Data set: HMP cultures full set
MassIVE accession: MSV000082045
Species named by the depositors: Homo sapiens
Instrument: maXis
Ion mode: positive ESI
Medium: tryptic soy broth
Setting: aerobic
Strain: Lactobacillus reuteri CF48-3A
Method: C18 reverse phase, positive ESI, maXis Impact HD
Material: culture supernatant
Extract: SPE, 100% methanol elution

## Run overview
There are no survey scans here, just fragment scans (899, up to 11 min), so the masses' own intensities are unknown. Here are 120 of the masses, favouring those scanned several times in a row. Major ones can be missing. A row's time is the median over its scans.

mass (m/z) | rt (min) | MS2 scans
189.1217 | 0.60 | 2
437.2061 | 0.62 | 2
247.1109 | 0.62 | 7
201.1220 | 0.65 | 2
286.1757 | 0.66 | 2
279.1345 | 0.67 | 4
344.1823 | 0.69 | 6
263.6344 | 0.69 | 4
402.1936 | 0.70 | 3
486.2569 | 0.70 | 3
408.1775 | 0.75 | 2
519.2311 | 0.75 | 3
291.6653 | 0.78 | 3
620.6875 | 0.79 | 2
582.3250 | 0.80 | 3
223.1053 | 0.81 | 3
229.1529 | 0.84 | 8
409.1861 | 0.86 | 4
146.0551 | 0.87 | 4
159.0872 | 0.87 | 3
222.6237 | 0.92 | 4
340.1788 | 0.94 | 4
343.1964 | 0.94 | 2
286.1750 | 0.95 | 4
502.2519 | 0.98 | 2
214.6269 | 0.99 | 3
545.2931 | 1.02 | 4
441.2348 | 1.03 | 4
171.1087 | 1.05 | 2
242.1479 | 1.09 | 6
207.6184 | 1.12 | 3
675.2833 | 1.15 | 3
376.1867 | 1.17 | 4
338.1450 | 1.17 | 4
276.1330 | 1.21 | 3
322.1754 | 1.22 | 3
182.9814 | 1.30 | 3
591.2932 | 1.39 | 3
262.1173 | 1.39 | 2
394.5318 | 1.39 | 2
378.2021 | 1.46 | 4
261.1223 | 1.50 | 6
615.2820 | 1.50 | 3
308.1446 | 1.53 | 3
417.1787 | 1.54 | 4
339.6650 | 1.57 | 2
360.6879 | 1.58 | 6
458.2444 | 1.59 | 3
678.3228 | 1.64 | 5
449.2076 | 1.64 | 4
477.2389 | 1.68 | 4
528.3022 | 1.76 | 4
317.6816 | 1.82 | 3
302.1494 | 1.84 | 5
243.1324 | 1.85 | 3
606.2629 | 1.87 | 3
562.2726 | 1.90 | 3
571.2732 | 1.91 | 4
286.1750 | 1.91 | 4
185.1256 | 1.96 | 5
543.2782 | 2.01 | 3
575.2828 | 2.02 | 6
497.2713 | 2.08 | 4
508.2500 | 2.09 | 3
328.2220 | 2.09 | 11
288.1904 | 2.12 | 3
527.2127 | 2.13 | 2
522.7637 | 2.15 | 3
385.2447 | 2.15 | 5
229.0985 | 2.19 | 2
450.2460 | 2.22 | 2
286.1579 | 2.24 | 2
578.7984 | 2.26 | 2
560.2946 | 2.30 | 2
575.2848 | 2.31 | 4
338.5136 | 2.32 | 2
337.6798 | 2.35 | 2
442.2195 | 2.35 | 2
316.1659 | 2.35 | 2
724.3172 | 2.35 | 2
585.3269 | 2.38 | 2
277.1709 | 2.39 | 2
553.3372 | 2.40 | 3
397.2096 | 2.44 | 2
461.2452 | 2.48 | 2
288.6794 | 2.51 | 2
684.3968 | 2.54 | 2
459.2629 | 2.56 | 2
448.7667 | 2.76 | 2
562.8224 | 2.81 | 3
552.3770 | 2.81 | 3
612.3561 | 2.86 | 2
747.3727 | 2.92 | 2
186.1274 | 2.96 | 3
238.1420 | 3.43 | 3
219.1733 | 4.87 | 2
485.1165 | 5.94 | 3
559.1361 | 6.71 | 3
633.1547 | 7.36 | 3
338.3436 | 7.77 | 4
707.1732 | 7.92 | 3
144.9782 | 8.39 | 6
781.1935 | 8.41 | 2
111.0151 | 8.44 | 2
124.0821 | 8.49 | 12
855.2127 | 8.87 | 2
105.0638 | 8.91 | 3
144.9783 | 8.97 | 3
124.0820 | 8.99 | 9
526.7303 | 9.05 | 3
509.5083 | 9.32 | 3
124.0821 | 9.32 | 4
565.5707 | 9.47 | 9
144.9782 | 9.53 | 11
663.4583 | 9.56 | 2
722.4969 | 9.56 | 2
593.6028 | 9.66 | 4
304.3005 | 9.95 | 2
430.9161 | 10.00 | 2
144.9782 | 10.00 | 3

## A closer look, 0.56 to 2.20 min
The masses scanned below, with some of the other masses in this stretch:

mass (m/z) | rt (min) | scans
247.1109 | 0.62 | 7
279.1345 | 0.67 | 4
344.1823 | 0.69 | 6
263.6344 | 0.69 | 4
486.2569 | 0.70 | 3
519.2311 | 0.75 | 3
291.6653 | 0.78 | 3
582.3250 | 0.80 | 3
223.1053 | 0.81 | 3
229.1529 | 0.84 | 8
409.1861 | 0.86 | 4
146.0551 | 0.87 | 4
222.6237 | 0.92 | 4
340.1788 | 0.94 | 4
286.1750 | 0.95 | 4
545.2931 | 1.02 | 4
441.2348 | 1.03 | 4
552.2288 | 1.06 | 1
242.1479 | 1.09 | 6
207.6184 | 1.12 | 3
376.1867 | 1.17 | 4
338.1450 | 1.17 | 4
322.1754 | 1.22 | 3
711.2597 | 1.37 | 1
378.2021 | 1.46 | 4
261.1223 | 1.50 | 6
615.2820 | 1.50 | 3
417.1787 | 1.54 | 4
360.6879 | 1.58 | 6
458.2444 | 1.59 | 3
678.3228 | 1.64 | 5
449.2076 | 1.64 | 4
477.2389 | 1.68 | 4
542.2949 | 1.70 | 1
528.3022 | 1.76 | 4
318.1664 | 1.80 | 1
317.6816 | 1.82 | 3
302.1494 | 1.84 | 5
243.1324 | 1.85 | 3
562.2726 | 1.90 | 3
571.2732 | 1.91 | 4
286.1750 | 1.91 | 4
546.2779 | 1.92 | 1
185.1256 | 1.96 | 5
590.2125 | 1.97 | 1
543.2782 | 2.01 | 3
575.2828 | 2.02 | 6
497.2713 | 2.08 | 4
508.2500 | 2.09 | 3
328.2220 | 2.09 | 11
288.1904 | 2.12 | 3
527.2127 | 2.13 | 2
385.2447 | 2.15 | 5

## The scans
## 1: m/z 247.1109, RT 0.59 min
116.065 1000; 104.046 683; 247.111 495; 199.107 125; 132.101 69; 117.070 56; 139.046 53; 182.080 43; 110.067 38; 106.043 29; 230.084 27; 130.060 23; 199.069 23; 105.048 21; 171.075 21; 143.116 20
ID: Tentative composition C10H19N2O3S+. Estimated probability 0.58.
Structure candidates for C10H18N2O3S [M+H]+, most likely first: Methionylproline, CSCCC(N)C(=O)N1CCCC1C(=O)O, p=48%; not listed, p=52%
Assigned peaks: 247.111 precursor; 199.107 C9H15N2O3+ (CH4S lost); 182.080 C9H12NO3+; 132.101 C6H14NO2+

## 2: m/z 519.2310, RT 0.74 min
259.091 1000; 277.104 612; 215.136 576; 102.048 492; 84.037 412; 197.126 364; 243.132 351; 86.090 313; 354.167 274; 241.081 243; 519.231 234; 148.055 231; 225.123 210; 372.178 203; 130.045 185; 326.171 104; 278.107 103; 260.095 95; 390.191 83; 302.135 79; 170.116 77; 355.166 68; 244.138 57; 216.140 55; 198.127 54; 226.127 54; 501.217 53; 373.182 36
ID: Likely formula C21H34N4O11 ([M+H]+, ion C21H35N4O11+). Estimated probability 0.89. Class: Polypeptides. A better scan would help confirm this.
Structure candidates for C21H34N4O11 [M+H]+, most likely first: CC(C)CC(NC(=O)C(N)CCC(=O)O)C(=O)NC(CCC(=O)O)C(=O)NC(CCC(=O)O)C(=O)O (in silico), p=12%; not listed, p=88%
Assigned peaks: 519.231 precursor; 501.217 C21H33N4O10+ (H2O lost); 355.166 C20H23N2O4+; 326.171 C15H24N3O5+; 277.104 C10H17N2O7+; 259.091 C10H15N2O6+; 243.132 C11H19N2O4+; 241.081 C10H13N2O5+; 225.123 C11H17N2O3+

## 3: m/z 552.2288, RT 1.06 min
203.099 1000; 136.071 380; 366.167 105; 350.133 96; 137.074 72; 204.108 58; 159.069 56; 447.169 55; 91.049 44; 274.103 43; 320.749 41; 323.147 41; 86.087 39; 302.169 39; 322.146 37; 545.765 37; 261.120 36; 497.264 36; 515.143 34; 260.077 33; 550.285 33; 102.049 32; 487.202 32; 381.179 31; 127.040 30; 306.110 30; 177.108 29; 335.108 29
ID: Likely formula C24H33N5O10 ([M+H]+, ion C24H34N5O10+). Estimated probability 0.91. Class: Polypeptides.
Structure candidates for C24H33N5O10 [M+H]+, most likely first: CC(NC(=O)C(N)CC(=O)O)C(=O)NC(Cc1ccc(O)cc1)C(=O)N1CCCC1C(=O)NC(CO)C(=O)O, p=54%; not listed, p=46%
Assigned peaks: 447.169 C17H27N4O10+; 350.133 C16H20N3O6+; 323.147 C17H23O6+; 274.103 C10H16N3O6+; 204.108 C6H14N5O3+; 136.071 C3H10N3O3+; 91.049 C2H7N2O2+

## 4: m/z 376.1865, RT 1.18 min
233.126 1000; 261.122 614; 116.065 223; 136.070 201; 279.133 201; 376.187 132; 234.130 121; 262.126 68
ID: Likely formula C19H25N3O5 ([M+H]+, ion C19H26N3O5+). Estimated probability 0.93.
Structure candidates for C19H25N3O5 [M+H]+, most likely first: Pro-Tyr-Pro, O=C(NC(Cc1ccc(O)cc1)C(=O)N1CCCC1C(=O)O)C1CCCN1, p=46%; Tyr-Pro-Pro, NC(Cc1ccc(O)cc1)C(=O)N1CCCC1C(=O)N1CCCC1C(=O)O, p=6%; not listed, p=48%
Assigned peaks: 376.187 precursor; 279.133 C14H19N2O4+ (C5H7NO lost); 261.122 C14H17N2O3+; 233.126 C13H17N2O2+; 136.070 C3H10N3O3+

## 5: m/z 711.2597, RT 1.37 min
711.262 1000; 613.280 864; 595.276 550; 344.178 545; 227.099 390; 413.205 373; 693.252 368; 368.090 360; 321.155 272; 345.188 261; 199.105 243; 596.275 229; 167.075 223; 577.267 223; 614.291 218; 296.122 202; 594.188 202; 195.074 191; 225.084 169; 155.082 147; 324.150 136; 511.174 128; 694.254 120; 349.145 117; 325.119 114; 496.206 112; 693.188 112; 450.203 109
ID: Formula C35H40FN4O9P ([M+H]+), rings plus double bonds: 18. No structure assigned.
Assigned peaks: 711.262 precursor; 693.252 C35H39FN4O8P+ (H2O lost); 614.291 C35H39FN4O5+•; 613.280 C35H38FN4O5+ (H3PO4 lost)

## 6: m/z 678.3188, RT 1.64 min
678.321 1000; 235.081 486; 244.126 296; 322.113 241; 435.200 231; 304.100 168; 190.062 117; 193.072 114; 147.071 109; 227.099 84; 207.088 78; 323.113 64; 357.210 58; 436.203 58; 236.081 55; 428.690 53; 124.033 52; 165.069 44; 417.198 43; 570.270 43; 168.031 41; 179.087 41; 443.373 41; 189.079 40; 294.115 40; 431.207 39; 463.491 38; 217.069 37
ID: Tentative composition C29H44N9O10+. Estimated probability 0.84.
Assigned peaks: 678.321 precursor; 294.115 C7H16N7O6+; 236.081 C14H10N3O+; 217.069 C9H13O6+; 207.088 C9H11N4O2+; 193.072 C8H9N4O2+; 165.069 C13H9+

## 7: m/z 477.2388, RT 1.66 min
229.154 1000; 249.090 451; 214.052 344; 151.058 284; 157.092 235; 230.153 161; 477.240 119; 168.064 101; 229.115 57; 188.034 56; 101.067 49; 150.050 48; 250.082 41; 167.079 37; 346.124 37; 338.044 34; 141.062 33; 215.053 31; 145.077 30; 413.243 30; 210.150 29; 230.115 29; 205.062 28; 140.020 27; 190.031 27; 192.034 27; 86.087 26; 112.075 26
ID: Likely formula C20H36N4O7S ([M+H]+, ion C20H37N4O7S+). Estimated probability 0.89. Class: Polypeptides.
Structure candidates for C20H36N4O7S [M+H]+, most likely first: CCC(C)C(NC(=O)C1CCCN1C(=O)C(CCS(C)=O)NC(=O)C(N)C(C)O)C(=O)O (in silico), p=8%; CC(C)CC(NC(=O)C1CCCN1C(=O)C(CCS(C)=O)NC(=O)C(N)C(C)O)C(=O)O (in silico), p=3%; not listed, p=89%
Assigned peaks: 477.240 precursor; 250.082 C11H12N3O4+; 230.153 C15H20NO+; 229.154 C11H21N2O3+; 229.115 C5H17N4O6+; 214.052 C9H12NO3S+; 168.064 C8H10NO3+; 150.050 C3H8N3O4+

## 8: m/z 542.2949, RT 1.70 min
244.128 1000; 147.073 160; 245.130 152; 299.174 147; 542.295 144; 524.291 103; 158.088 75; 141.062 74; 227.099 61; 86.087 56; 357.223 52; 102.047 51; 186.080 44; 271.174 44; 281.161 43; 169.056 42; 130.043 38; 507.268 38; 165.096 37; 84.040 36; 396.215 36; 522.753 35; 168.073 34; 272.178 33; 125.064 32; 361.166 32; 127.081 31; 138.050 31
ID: Tentative composition C23H40N7O8+. A better scan would help confirm this. Estimated probability 0.72.
Assigned peaks: 542.295 precursor; 299.174 C18H23N2O2+

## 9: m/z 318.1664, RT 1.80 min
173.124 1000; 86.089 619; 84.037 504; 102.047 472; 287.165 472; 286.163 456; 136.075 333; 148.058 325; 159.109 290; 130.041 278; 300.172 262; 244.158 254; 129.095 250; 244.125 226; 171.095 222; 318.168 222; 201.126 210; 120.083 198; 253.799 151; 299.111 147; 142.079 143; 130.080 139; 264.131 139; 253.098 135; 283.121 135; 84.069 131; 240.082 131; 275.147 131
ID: Tentative composition C13H24N3O6+. A better scan would help confirm this. Some main peaks are unassigned, so the spectrum may be mixed.

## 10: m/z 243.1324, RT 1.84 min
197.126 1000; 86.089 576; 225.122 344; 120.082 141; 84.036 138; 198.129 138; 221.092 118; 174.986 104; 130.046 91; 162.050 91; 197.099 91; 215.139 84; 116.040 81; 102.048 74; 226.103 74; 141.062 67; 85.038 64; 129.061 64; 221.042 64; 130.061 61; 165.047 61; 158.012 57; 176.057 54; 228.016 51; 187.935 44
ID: The ion is C11H19N2O4+. A better scan would help confirm this.

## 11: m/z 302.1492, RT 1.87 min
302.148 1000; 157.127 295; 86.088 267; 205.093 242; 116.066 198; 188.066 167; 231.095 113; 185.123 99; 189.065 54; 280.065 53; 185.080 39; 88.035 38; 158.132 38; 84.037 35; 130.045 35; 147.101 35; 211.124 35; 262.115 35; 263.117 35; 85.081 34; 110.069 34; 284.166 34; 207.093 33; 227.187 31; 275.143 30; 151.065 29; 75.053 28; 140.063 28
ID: Tentative composition C16H20N3O3+. A better scan would help confirm this. Some main peaks are unassigned, so the spectrum may be mixed.

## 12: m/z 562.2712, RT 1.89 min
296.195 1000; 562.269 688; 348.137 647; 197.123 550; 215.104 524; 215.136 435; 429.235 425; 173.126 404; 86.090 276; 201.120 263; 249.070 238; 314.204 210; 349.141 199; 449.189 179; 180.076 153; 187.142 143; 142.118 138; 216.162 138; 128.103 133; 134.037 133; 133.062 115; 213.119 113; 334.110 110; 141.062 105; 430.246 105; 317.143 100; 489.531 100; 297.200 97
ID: Likely formula C23H39N5O11 ([M+H]+, ion C23H40N5O11+). Estimated probability 0.93. Class: Carboxylic acids and derivatives. A better scan would help confirm this.
Assigned peaks: 562.269 precursor; 296.195 C15H26N3O3+; 216.162 C14H20N2+•; 215.104 C9H15N2O4+; 213.119 C5H17N4O5+; 197.123 C5H17N4O4+; 180.076 C8H10N3O2+

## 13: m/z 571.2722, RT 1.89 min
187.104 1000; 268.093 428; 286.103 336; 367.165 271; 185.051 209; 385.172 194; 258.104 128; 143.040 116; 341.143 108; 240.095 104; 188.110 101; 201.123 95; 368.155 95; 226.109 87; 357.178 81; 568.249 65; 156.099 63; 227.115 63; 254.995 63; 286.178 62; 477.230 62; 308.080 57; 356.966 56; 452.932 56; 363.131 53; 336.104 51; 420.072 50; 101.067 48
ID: Likely formula C24H38N6O10 ([M+H]+, ion C24H39N6O10+). A better scan would help confirm this. Estimated probability 0.76.
Assigned peaks: 367.165 C21H23N2O4+; 286.103 C11H16N3O6+; 268.093 C11H14N3O5+; 258.104 C5H16N5O7+; 226.109 C12H12N5+; 201.123 C9H17N2O3+

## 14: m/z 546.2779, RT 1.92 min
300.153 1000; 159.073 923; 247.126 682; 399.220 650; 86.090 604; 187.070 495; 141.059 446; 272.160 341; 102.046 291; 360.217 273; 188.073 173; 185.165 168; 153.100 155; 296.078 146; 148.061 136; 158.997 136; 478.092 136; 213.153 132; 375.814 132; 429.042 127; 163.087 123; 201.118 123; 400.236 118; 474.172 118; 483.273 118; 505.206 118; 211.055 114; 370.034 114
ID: Likely formula C23H39N5O10 ([M+H]+, ion C23H40N5O10+). A better scan would help confirm this. Estimated probability 0.84.
Assigned peaks: 360.217 C21H30NO4+; 300.153 C13H22N3O5+; 272.160 C12H22N3O4+; 185.165 C10H21N2O+; 163.087 C9H11N2O+; 153.100 C6H11N5+•; 102.046 C8H6+•

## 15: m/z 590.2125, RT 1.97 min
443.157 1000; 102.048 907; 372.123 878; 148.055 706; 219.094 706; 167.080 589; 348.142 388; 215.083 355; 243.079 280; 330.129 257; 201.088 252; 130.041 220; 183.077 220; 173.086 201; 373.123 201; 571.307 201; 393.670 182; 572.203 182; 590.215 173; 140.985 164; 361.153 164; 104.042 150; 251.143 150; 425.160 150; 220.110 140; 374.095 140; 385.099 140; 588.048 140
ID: Likely formula C23H35N5O11S ([M+H]+, ion C23H36N5O11S+). A better scan would help confirm this. Estimated probability 0.76.
Structure candidates for C23H35N5O11S [M+H]+, most likely first: CSCCC(NC(=O)C1CCC(=O)N1)C(=O)NC(CCC(=O)O)C(=O)NC(C)C(=O)NC(CCC(=O)O)C(=O)O (in silico), p=15%; not listed, p=85%
Assigned peaks: 590.215 precursor; 572.203 C23H34N5O10S+ (H2O lost); 219.094 C12H15N2S+; 215.083 C9H15N2O2S+; 201.088 C8H13N2O4+; 183.077 C8H11N2O3+; 173.086 C6H13N4S+; 167.080 C8H11N2O2+; 140.985 C2H5O5S+; 130.041 C9H6O+•

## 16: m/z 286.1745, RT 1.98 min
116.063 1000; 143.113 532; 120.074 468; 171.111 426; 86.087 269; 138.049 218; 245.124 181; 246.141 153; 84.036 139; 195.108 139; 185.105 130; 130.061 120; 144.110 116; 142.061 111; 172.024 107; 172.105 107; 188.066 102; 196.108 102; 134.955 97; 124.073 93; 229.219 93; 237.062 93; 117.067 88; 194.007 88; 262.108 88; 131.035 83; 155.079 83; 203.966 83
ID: The ion is C13H24N3O4+. A better scan would help confirm this. Some main peaks are unassigned, so the spectrum may be mixed.

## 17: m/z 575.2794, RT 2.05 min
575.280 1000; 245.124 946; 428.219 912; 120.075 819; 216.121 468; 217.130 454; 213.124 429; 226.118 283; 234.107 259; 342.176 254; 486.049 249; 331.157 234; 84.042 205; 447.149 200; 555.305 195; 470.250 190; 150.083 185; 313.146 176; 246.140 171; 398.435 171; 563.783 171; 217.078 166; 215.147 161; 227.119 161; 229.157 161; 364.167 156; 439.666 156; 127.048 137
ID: Tentatively NC(=O)CCC(NC(=O)C1CCCN1C(=O)C1CCCN1C(=O)C(N)Cc1ccccc1)C(=O)NC(CO)C(=O)O or a related isomer (C27H38N6O8, [M+H]+). Estimated probability 0.67. Class: Polypeptides. A better scan would help confirm this.
Assigned peaks: 575.280 precursor; 470.250 C22H36N3O8+; 447.149 C20H23N4O8+; 342.176 C14H24N5O5+; 331.157 C8H23N6O8+; 246.140 C19H18+•; 245.124 C9H17N4O4+; 234.107 C8H16N3O5+; 229.157 C16H21O+; 226.118 C10H16N3O3+; 217.130 C8H17N4O3+; 213.124 C10H17N2O3+

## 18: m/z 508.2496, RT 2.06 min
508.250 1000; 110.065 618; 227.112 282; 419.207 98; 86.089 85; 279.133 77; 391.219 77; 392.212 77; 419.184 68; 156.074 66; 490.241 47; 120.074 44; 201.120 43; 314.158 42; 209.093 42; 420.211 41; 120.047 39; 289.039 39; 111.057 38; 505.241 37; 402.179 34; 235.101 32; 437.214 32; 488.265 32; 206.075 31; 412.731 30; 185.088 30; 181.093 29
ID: Likely formula C22H33N7O7 ([M+H]+, ion C22H34N7O7+). A better scan would help confirm this. Estimated probability 0.76.
Assigned peaks: 508.250 precursor; 490.241 C22H32N7O6+ (H2O lost); 437.214 C19H29N6O6+ (C3H5NO lost); 419.184 C22H23N6O3+; 402.179 C19H24N5O5+; 392.212 C15H30N5O7+; 209.093 C10H13N2O3+; 181.093 C4H13N4O4+

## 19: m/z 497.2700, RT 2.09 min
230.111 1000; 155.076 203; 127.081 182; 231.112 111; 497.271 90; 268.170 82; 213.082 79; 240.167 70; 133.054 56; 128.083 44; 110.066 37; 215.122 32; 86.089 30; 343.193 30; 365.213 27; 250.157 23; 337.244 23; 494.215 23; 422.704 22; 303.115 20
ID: Tentatively CCC(C)C(NC(=O)C1CCCN1C(=O)CN)C(=O)N1CCCC1C(=O)NC(CC(N)=O)C(=O)O or a related isomer (C22H36N6O7, [M+H]+). Estimated probability 0.52. Class: Polypeptides.
Assigned peaks: 497.271 precursor; 268.170 C18H22NO+; 240.167 C7H22N5O4+; 231.112 C13H15N2O2+; 213.082 C4H13N4O6+

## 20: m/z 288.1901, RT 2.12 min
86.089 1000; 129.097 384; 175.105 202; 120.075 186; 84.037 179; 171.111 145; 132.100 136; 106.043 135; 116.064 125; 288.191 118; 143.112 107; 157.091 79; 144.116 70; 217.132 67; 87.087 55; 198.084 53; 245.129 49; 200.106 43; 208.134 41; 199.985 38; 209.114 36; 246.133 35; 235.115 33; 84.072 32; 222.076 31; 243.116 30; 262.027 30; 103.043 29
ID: Tentative composition C13H26N3O4+. A better scan would help confirm this. Some main peaks are unassigned, so the spectrum may be mixed.

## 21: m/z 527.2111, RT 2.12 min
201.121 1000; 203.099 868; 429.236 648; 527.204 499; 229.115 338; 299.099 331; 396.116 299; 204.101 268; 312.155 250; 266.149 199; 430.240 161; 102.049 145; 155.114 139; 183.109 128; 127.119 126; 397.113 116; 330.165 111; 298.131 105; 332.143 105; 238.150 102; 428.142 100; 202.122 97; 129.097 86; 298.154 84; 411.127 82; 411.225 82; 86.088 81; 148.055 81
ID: Likely formula C19H35N4O11P ([M+H]+, ion C19H36N4O11P+). A better scan would help confirm this. Estimated probability 0.92.
Assigned peaks: 527.204 precursor; 429.236 C19H33N4O7+ (H3PO4 lost); 428.142 C14H27N3O10P+ (C5H9NO lost); 411.225 C17H36N2O7P+; 411.127 C13H24N4O9P+; 396.116 C13H23N3O9P+; 332.143 C13H22N3O7+; 298.131 C13H21N3O3P+; 266.149 C13H20N3O3+; 229.115 C5H17N4O6+; 201.121 C9H17N2O3+; 183.109 C4H15N4O4+

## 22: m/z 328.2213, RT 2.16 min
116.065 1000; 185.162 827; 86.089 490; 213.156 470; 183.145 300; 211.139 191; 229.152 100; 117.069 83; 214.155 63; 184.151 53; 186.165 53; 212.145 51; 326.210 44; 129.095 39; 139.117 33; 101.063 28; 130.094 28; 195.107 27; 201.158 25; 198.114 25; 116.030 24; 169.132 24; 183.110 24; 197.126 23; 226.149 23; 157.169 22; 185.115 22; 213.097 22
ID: The ion is C16H30N3O4+. A better scan would help confirm this. Some main peaks are unassigned, so the spectrum may be mixed.

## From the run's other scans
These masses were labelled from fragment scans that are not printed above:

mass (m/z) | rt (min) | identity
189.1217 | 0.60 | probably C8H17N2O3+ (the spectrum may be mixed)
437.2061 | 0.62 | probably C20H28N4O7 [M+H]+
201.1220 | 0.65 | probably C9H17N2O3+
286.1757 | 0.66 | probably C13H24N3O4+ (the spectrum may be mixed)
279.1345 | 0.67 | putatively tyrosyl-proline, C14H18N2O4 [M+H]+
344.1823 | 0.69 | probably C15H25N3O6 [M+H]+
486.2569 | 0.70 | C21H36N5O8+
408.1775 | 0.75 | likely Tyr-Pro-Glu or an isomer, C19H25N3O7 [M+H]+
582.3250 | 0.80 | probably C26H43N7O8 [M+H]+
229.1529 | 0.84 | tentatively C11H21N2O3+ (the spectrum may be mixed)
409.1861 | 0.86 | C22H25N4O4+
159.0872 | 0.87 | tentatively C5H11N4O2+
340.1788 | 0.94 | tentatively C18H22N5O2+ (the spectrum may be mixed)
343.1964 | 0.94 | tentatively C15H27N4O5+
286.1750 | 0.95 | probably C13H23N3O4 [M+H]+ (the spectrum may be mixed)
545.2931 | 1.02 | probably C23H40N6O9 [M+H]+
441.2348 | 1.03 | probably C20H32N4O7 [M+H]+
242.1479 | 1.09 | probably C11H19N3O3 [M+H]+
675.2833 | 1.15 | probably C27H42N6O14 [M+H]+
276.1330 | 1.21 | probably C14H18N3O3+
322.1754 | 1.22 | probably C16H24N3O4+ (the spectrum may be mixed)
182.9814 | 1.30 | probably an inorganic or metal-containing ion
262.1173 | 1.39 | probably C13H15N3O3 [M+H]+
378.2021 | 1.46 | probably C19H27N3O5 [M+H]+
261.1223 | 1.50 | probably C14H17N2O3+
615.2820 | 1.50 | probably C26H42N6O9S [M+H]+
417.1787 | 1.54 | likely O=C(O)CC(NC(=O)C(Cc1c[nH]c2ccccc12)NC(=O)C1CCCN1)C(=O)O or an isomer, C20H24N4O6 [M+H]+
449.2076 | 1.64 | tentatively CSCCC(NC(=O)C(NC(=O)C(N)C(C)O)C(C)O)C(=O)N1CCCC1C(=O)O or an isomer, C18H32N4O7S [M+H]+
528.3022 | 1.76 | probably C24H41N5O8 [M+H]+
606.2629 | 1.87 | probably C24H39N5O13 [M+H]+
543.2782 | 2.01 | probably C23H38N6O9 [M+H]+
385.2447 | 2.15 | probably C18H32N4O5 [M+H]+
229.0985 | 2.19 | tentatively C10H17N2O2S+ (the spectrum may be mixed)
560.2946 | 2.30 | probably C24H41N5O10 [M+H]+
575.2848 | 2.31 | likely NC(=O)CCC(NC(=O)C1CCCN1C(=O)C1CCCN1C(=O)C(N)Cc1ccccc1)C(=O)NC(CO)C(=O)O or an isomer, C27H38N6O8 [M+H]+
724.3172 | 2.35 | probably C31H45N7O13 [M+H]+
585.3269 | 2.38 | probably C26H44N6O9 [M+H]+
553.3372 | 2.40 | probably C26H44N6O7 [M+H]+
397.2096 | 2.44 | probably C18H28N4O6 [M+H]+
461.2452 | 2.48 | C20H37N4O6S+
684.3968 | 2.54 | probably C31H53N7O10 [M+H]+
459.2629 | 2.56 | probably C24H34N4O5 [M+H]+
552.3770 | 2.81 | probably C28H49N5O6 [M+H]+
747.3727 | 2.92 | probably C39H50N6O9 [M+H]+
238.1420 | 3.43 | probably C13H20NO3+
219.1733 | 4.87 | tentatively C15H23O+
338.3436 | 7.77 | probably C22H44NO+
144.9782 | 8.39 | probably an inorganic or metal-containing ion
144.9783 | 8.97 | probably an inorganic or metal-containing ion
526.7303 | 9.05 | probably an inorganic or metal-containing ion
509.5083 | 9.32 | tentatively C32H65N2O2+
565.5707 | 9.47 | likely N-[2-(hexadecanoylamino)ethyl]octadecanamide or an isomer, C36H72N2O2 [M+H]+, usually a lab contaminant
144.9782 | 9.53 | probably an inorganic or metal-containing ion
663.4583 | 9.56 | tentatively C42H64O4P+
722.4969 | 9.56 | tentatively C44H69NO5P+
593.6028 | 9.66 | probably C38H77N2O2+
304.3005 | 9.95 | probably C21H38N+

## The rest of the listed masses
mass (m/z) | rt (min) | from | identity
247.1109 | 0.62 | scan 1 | tentatively C10H19N2O3S+
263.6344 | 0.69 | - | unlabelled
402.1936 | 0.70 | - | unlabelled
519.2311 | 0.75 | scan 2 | probably C21H34N4O11 [M+H]+
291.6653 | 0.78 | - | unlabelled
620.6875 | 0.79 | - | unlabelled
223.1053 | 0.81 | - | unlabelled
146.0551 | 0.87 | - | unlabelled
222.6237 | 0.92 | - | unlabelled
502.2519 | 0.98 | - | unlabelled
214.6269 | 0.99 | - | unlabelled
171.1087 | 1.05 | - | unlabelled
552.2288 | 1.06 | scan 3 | probably C24H33N5O10 [M+H]+
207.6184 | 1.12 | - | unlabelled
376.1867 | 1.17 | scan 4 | probably C19H25N3O5 [M+H]+
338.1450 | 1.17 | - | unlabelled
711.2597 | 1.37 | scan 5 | probably C35H40FN4O9P [M+H]+
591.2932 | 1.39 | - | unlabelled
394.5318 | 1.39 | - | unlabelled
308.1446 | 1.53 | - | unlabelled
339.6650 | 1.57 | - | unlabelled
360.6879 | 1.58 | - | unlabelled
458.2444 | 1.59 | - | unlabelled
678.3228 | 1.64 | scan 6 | tentatively C29H44N9O10+
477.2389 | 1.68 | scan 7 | probably C20H36N4O7S [M+H]+
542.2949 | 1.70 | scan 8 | tentatively C23H40N7O8+
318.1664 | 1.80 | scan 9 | tentatively C13H24N3O6+ (the spectrum may be mixed)
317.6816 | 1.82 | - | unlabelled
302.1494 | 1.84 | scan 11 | tentatively C16H20N3O3+ (the spectrum may be mixed)
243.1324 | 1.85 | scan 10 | probably C11H19N2O4+
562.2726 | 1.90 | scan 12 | probably C23H39N5O11 [M+H]+
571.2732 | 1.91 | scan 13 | probably C24H38N6O10 [M+H]+
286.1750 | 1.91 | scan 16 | probably C13H24N3O4+ (the spectrum may be mixed)
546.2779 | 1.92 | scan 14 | probably C23H39N5O10 [M+H]+
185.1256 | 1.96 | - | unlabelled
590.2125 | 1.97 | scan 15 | probably C23H35N5O11S [M+H]+
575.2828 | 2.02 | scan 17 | tentatively NC(=O)CCC(NC(=O)C1CCCN1C(=O)C1CCCN1C(=O)C(N)Cc1ccccc1)C(=O)NC(CO)C(=O)O or an isomer, C27H38N6O8 [M+H]+
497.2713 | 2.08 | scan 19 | tentatively CCC(C)C(NC(=O)C1CCCN1C(=O)CN)C(=O)N1CCCC1C(=O)NC(CC(N)=O)C(=O)O or an isomer, C22H36N6O7 [M+H]+
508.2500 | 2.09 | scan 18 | probably C22H33N7O7 [M+H]+
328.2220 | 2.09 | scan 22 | probably C16H30N3O4+ (the spectrum may be mixed)
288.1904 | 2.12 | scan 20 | tentatively C13H26N3O4+ (the spectrum may be mixed)
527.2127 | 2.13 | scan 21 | probably C19H35N4O11P [M+H]+
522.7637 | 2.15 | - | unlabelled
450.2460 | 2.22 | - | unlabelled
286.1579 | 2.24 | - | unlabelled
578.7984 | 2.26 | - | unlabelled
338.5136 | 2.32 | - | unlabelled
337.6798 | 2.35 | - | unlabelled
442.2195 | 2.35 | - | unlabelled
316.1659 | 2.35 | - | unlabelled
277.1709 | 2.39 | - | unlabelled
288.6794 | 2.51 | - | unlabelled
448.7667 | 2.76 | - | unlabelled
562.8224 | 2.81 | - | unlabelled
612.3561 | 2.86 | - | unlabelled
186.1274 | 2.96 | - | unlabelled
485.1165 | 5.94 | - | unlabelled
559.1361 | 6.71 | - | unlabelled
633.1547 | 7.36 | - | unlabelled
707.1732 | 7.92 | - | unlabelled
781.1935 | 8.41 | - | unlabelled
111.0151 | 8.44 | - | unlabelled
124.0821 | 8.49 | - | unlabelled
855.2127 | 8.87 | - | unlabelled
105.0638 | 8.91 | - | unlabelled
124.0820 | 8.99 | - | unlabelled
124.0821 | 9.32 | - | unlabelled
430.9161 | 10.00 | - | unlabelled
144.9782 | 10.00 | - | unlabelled